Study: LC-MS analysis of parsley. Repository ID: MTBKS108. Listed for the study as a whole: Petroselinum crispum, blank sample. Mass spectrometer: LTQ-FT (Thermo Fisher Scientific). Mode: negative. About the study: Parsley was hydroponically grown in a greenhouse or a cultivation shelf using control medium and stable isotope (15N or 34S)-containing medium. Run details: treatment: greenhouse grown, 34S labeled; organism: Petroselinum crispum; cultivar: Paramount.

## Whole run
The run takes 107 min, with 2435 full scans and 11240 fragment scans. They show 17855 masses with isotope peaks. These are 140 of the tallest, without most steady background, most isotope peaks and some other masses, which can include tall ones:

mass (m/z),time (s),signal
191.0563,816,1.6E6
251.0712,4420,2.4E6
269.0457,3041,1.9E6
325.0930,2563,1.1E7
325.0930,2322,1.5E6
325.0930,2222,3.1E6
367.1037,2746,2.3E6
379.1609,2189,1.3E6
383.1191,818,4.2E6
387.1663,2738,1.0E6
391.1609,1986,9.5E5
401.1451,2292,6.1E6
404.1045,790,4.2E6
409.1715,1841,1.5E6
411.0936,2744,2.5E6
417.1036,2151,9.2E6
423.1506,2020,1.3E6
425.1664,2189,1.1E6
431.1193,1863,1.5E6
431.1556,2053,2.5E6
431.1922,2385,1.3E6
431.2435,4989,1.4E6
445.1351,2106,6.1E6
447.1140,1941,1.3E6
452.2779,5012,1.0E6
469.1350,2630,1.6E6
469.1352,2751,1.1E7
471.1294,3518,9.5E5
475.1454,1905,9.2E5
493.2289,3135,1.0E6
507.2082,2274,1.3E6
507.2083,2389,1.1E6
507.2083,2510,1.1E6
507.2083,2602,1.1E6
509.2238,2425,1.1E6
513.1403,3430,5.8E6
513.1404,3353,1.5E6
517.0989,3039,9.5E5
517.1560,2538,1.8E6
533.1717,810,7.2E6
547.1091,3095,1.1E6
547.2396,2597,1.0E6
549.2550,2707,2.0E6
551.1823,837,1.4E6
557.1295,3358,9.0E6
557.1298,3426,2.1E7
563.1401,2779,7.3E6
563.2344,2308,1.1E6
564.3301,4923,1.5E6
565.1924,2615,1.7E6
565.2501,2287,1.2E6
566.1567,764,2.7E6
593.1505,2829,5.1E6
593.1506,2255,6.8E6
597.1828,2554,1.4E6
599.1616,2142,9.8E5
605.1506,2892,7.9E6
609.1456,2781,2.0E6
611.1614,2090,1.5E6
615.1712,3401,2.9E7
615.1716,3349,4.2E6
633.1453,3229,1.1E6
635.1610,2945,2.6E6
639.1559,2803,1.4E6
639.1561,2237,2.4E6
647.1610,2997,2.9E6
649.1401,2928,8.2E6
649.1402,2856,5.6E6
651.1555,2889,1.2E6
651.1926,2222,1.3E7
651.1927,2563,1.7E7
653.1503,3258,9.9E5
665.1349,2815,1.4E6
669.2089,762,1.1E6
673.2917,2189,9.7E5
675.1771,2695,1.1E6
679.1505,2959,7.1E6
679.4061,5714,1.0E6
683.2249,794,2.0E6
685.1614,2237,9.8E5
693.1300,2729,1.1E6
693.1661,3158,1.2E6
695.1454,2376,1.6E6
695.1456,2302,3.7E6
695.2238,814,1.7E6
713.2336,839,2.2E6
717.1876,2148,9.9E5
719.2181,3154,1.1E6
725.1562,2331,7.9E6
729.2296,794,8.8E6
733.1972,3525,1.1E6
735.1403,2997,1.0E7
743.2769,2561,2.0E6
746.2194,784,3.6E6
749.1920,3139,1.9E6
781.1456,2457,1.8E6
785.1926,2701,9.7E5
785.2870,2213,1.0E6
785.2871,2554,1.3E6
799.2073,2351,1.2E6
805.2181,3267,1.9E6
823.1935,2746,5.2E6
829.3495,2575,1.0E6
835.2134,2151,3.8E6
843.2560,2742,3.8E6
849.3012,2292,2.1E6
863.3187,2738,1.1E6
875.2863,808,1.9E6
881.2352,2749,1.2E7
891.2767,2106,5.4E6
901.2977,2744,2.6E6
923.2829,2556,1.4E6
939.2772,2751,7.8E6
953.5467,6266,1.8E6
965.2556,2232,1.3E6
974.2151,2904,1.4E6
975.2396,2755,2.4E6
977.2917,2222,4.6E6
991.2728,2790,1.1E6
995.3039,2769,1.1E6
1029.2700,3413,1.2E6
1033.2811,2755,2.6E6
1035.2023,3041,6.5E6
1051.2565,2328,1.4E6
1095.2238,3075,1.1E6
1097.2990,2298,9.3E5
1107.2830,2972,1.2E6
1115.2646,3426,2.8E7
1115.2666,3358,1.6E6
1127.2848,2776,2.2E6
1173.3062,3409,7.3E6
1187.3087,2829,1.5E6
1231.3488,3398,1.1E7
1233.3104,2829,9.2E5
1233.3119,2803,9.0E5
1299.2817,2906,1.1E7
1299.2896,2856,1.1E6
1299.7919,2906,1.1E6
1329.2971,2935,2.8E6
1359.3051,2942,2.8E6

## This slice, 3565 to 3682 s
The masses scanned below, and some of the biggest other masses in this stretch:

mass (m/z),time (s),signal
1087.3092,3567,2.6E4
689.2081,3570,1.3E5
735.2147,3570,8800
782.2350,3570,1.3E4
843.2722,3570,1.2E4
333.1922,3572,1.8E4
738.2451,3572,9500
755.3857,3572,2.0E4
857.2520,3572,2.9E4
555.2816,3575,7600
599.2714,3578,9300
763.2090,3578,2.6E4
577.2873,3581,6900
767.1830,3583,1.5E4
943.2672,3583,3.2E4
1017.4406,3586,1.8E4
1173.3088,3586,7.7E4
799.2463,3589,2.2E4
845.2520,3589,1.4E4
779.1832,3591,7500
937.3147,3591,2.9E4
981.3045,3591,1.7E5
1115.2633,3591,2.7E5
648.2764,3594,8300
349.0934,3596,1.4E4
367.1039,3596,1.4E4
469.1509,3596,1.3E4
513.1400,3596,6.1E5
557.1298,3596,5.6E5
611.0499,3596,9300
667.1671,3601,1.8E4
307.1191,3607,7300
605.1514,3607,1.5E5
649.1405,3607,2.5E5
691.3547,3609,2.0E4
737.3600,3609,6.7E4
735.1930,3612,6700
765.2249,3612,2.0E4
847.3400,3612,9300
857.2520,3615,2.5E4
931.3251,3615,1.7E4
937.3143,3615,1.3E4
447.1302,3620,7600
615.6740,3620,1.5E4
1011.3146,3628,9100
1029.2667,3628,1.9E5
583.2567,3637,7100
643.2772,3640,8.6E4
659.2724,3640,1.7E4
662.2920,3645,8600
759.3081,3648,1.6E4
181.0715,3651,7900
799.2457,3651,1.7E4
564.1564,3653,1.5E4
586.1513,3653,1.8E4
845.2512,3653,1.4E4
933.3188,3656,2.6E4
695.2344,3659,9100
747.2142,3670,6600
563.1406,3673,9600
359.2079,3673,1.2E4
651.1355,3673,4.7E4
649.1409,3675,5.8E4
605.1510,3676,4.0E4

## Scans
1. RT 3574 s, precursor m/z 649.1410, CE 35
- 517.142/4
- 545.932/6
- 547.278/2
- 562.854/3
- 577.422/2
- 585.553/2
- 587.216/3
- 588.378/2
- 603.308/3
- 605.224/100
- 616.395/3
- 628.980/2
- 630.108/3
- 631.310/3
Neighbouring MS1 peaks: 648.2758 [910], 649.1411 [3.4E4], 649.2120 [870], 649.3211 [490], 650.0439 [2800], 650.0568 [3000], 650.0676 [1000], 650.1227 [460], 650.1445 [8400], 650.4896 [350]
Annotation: Tentative composition C29H29O17-. This scan alone may not settle the call. Some main peaks are unassigned, so the spectrum may be mixed.

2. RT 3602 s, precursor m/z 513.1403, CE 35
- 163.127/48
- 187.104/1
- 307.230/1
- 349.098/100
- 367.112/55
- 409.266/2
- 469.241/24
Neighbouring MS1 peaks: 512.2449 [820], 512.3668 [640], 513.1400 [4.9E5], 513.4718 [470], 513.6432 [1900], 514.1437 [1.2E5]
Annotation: Ranked ion formulas (unconfirmed): C30H26ClN2O2S-, score 0.23. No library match.

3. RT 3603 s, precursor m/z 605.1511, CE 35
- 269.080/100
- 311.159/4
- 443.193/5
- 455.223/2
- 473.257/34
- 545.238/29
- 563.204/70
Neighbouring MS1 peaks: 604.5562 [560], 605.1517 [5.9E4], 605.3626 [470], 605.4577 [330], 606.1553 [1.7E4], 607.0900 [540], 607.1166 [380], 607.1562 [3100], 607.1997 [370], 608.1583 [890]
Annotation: Ion formula C28H29O15-; adduct and structure open. This scan alone may not settle the call. Some main peaks are unassigned, so the spectrum may be mixed.

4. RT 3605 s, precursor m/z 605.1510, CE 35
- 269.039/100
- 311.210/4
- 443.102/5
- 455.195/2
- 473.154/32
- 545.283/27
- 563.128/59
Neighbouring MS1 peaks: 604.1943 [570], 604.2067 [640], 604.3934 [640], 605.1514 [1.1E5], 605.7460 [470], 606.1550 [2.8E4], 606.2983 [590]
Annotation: Ion formula C28H29O15-; adduct and structure open. This scan alone may not settle the call. Some main peaks are unassigned, so the spectrum may be mixed.

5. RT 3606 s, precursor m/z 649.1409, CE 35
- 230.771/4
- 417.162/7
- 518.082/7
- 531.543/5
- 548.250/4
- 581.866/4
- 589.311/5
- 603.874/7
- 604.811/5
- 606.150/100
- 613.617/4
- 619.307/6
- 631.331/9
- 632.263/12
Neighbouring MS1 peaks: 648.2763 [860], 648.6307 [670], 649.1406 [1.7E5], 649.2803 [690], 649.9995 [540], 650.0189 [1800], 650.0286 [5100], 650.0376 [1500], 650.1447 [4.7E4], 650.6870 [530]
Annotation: Tentative composition C29H29O17-. Some main peaks are unassigned, so the spectrum may be mixed.

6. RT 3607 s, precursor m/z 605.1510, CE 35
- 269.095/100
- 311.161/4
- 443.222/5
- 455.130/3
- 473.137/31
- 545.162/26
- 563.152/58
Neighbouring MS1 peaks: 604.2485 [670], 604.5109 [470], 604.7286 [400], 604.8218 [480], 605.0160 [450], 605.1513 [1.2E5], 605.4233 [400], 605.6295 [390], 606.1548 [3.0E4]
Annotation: Ion formula C28H29O15-; adduct and structure open. This scan alone may not settle the call.

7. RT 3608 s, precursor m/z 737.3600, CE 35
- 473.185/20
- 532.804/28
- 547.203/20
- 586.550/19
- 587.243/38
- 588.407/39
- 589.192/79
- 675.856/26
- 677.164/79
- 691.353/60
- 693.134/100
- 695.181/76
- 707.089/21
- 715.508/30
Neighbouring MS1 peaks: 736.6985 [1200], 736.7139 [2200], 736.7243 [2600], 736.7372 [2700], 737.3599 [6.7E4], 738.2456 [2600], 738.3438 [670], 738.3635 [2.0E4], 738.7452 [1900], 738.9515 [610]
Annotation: Tentative composition C34H57O17-. Some main peaks are unassigned, so the spectrum may be mixed.

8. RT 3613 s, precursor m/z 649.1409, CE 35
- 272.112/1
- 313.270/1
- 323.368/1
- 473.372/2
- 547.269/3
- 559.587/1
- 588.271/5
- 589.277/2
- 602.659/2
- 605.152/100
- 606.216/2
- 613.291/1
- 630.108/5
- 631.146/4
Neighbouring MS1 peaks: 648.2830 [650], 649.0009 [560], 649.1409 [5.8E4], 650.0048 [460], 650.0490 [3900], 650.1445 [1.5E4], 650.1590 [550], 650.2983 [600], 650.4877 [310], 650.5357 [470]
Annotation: Losses from the precursor: CO2 to 605.152. Ranked ion formulas (unconfirmed): C29H29O17-, score 0.63. Top candidate: [M-H]- of C29H30O17. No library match.

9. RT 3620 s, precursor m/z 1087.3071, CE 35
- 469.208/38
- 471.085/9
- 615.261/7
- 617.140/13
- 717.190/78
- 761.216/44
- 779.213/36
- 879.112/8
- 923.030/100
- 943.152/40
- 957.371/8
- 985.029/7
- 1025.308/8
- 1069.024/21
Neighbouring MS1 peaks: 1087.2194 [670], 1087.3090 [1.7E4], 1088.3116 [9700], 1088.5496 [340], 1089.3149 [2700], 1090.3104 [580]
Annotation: Tentative composition C54H55O24-. This scan alone may not settle the call.

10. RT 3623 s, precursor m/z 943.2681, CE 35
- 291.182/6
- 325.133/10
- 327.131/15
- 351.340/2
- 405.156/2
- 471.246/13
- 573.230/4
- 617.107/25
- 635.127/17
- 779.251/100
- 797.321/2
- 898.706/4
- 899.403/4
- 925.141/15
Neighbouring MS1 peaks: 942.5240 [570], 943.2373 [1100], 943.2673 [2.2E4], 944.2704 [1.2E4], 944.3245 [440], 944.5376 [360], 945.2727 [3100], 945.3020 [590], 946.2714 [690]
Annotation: Tentative composition C48H47O20-. This scan alone may not settle the call.
Assigned peaks: m/z 291.182 C14H27O6-; m/z 327.131 C12H23O10-; m/z 617.107 C35H21O11-; m/z 635.127 C28H27O17-; m/z 779.251 C47H39O11-

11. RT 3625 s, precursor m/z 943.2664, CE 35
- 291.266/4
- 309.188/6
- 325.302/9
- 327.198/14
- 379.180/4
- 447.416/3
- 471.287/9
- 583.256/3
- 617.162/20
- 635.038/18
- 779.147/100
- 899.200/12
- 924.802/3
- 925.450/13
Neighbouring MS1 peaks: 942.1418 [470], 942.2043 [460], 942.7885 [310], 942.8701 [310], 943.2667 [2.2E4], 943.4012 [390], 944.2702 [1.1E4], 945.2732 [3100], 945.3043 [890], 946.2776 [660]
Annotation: Tentative composition C48H47O20-. This scan alone may not settle the call.
Assigned peaks: m/z 327.198 C21H27O3-; m/z 779.147 C37H31O19- (loss of C11H16O)

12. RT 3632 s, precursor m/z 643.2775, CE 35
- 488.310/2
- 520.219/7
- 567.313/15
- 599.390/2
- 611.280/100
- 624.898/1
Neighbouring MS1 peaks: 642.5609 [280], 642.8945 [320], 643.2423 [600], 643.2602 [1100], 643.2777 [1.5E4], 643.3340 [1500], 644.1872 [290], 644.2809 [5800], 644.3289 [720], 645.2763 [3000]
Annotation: Tentative composition C35H39N4O8-. This scan alone may not settle the call. Some main peaks are unassigned, so the spectrum may be mixed.

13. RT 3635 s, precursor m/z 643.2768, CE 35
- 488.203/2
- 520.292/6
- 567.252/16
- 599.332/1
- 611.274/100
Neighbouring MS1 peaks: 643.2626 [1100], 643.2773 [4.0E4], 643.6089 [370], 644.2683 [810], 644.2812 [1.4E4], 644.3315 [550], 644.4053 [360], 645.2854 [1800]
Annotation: Tentative composition C35H39N4O8-. This scan alone may not settle the call. Some main peaks are unassigned, so the spectrum may be mixed.

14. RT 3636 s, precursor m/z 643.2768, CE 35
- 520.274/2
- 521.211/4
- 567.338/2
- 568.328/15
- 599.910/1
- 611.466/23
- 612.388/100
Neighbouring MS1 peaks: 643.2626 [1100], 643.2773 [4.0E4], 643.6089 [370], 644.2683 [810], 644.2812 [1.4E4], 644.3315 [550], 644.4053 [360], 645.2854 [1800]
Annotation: Tentative composition C35H39N4O8-. This scan alone may not settle the call. Some main peaks are unassigned, so the spectrum may be mixed.

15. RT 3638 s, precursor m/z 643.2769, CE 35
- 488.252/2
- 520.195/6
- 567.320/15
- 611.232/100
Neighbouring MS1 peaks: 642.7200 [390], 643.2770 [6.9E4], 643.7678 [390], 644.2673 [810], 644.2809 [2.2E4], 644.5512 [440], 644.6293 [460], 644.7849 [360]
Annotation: Tentative composition C35H39N4O8-. This scan alone may not settle the call.

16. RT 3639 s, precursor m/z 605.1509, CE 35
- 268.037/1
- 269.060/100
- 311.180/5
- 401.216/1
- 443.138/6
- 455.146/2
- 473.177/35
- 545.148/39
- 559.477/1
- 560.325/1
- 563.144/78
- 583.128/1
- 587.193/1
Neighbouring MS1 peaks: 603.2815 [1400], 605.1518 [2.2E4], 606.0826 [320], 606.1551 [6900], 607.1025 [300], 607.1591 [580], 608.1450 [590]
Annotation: Tentative composition C28H29O15-. This scan alone may not settle the call.

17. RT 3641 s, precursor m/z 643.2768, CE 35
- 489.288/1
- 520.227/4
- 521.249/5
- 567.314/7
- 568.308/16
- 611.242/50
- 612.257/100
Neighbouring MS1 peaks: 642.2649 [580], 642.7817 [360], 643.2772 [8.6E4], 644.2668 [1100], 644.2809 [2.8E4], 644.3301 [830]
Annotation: Tentative composition C35H39N4O8-.
Chance of each structure for C35H40N4O8 [M-H]-: 0.16 C=CC1=C(C)C(Cc2[nH]c(C3c4[nH]c(Cc5[nH]c(C=O)c(C)c5CCO)c(C)c4C(=O)C3C(=O)OC)c(CCC(=O)O)c2C)NC1=O; 0.04 C=CC1=C(C)C(CC2=NC(=C3c4[nH]c(Cc5[nH]c(C=O)c(C)c5CCO)c(C)c4C(=O)C3C(=O)OC)C(CCC(=O)O)C2C)NC1=O; 0.80 something else
Assigned peaks: m/z 612.257 C34H36N4O7-•

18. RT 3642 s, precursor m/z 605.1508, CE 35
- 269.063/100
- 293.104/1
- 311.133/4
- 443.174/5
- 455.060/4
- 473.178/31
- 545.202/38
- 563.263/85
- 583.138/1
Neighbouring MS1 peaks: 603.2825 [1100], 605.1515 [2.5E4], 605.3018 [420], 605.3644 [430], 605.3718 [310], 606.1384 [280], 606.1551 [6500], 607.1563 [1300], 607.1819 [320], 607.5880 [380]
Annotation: Tentative composition C28H29O15-. This scan alone may not settle the call.

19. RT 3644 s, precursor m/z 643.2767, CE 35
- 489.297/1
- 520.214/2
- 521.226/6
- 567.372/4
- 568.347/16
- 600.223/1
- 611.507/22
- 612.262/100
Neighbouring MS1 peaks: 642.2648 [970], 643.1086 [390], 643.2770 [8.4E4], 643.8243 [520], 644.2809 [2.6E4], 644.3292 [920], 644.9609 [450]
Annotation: Tentative composition C35H39N4O8-. This scan alone may not settle the call.
Chance of each structure for C35H40N4O8 [M-H]-: 0.19 C=CC1=C(C)C(Cc2[nH]c(C3c4[nH]c(Cc5[nH]c(C=O)c(C)c5CCO)c(C)c4C(=O)C3C(=O)OC)c(CCC(=O)O)c2C)NC1=O; 0.05 C=CC1=C(C)C(CC2=NC(=C3c4[nH]c(Cc5[nH]c(C=O)c(C)c5CCO)c(C)c4C(=O)C3C(=O)OC)C(CCC(=O)O)C2C)NC1=O; 0.76 something else
Assigned peaks: m/z 612.262 C34H36N4O7-•

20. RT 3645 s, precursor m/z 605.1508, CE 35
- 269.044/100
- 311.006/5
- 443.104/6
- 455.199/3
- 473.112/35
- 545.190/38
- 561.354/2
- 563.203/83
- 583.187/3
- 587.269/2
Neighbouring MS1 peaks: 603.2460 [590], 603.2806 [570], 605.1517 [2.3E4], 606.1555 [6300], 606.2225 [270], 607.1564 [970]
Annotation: Tentative composition C28H29O15-.

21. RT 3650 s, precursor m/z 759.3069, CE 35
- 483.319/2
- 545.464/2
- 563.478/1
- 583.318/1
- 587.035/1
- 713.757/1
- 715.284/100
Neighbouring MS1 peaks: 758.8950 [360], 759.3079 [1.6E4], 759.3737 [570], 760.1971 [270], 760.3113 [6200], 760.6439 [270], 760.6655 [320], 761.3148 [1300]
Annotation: Ranked ion formulas (unconfirmed): C35H51O18-, score 0.82. Top candidate: [M-H]- of C35H52O18. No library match.

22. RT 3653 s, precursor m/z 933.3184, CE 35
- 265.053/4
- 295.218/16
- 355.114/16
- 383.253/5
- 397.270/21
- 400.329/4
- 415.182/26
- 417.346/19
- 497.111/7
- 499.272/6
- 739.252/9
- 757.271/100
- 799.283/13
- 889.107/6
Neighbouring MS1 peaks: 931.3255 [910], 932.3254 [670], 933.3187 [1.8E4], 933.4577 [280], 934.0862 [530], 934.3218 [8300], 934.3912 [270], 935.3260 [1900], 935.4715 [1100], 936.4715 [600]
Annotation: Tentative composition C48H53O19-.
Chance of each structure for C48H54O19 [M-H]-: 0.09 COc1cc(C=CC(=O)OCC2OC(Oc3c(OC)cc(CC4COC(c5cc(OC)c(O)c(OC)c5)C4CO)cc3OC)C(O)C(O)C2OC(=O)C=Cc2ccc(O)c(OC)c2)ccc1O; 0.07 COc1cc(C=CC(=O)OCC2OC(Oc3c(OC)cc4c(c3OC)C(c3cc(OC)c(O)c(OC)c3)C(CO)C(CO)C4)C(O)C(O)C2OC(=O)C=Cc2ccc(O)c(OC)c2)ccc1O; 0.84 something else
Assigned peaks: m/z 355.114 C27H15O-; m/z 415.182 C16H31O12-; m/z 497.111 C25H21O11-; m/z 499.272 C29H39O7-; m/z 739.252 C45H39O10-; m/z 757.271 C38H45O16- (loss of C10H8O3); m/z 799.283 C40H47O17- (loss of C8H6O2)

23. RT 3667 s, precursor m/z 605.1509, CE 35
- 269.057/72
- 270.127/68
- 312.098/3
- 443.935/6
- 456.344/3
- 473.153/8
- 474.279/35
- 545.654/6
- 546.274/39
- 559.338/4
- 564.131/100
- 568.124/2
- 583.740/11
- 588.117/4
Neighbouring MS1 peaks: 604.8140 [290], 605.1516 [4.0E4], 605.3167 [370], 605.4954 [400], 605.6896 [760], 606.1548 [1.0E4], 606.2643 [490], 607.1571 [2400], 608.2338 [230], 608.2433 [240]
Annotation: Tentative composition C28H29O15-. Some main peaks are unassigned, so the spectrum may be mixed.

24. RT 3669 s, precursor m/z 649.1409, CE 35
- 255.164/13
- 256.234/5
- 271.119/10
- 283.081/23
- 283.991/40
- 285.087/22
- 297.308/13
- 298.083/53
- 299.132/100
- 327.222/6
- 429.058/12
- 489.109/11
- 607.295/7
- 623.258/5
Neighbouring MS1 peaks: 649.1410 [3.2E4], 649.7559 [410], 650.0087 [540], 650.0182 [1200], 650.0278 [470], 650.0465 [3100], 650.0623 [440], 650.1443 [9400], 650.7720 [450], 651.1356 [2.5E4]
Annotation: Ranked ion formulas (unconfirmed): C21H35N2O17P2-, score 0.16. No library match.

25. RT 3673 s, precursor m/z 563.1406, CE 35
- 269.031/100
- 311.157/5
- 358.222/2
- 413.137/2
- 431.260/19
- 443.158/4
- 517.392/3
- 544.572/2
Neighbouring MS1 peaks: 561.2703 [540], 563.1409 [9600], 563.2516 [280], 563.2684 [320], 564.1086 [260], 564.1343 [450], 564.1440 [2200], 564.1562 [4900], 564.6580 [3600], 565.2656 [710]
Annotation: Tentatively Apiin, O=c1cc(-c2ccc(O)cc2)oc2cc(OC3OC(CO)C(O)C(O)C3OC3OCC(O)(CO)C3O)cc(O)c12 or a related isomer (C26H28O14, [M-H]-). This scan alone may not settle the call.
Chance of each structure for C26H28O14 [M-H]-: 0.16 Apiin, O=c1cc(-c2ccc(O)cc2)oc2cc(OC3OC(CO)C(O)C(O)C3OC3OCC(O)(CO)C3O)cc(O)c12; 0.84 something else
Assigned peaks: m/z 269.031 C11H9O8-

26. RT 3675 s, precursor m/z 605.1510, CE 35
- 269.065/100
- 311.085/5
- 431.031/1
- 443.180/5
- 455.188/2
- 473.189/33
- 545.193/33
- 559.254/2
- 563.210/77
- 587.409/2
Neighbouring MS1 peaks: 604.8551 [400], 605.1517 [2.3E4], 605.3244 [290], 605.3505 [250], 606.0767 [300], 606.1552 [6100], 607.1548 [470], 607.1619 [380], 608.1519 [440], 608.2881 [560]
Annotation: Ion formula C28H29O15-; adduct and structure open. This scan alone may not settle the call. Some main peaks are unassigned, so the spectrum may be mixed.

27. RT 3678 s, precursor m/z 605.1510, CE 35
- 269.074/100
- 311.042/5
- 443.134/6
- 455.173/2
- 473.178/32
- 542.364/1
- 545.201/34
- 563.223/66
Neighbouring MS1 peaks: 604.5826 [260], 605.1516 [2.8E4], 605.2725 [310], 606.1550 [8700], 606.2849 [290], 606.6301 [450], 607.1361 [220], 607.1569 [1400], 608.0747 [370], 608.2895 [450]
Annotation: Ion formula C28H29O15-; adduct and structure open. This scan alone may not settle the call. Some main peaks are unassigned, so the spectrum may be mixed.

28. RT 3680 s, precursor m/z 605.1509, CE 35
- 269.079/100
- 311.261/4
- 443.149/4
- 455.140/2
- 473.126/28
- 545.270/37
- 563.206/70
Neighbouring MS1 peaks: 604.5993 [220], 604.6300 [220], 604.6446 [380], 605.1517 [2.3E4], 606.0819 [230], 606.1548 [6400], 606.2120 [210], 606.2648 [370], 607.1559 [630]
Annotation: Tentative composition C28H29O15-. Some main peaks are unassigned, so the spectrum may be mixed.

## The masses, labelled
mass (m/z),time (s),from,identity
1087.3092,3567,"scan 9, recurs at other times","tentatively C54H55O24- (perhaps background, or a peak's tail)"
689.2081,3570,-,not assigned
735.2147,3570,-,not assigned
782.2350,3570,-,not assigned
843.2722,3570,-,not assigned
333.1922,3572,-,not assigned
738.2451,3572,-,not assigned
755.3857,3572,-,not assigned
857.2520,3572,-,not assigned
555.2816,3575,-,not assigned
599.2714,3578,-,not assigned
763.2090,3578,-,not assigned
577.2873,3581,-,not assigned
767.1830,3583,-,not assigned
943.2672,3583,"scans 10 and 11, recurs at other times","tentatively C48H47O20- (perhaps background, or a peak's tail)"
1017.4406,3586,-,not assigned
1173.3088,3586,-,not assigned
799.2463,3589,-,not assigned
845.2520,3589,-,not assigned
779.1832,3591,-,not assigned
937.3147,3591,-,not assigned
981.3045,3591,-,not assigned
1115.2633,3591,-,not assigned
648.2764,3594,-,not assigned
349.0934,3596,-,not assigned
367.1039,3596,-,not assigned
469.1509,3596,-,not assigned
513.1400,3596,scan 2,not assigned
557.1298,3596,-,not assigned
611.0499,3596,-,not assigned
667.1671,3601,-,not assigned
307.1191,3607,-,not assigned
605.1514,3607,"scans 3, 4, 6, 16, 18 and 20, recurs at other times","probably C28H29O15- (the spectrum may be mixed) (perhaps background, or a peak's tail)"
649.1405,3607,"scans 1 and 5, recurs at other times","tentatively C29H29O17- (the spectrum may be mixed) (perhaps background, or a peak's tail)"
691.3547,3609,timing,probably an in-source fragment of the molecule that gives 737.3600 (tentatively C34H57O17-)
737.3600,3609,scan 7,tentatively C34H57O17- (the spectrum may be mixed)
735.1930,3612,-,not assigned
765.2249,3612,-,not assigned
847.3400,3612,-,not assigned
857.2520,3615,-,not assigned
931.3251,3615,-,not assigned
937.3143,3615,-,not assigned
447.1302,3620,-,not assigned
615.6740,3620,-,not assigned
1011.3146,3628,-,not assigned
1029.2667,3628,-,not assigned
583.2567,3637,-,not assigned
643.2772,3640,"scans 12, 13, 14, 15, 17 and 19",tentatively C35H39N4O8- (the spectrum may be mixed)
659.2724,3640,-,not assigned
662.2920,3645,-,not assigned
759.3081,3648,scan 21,not assigned
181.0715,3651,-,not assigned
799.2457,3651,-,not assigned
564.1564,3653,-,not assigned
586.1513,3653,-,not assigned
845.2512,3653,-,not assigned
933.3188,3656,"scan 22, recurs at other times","tentatively C48H53O19- (perhaps background, or a peak's tail)"
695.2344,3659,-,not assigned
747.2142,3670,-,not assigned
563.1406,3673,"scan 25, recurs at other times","tentatively Apiin or an isomer, C26H28O14 [M-H]- (perhaps background, or a peak's tail)"
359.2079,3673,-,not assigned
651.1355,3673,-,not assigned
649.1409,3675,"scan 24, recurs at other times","not assigned (perhaps background, or a peak's tail)"
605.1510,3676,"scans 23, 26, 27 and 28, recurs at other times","tentatively C28H29O15- (the spectrum may be mixed) (perhaps background, or a peak's tail)"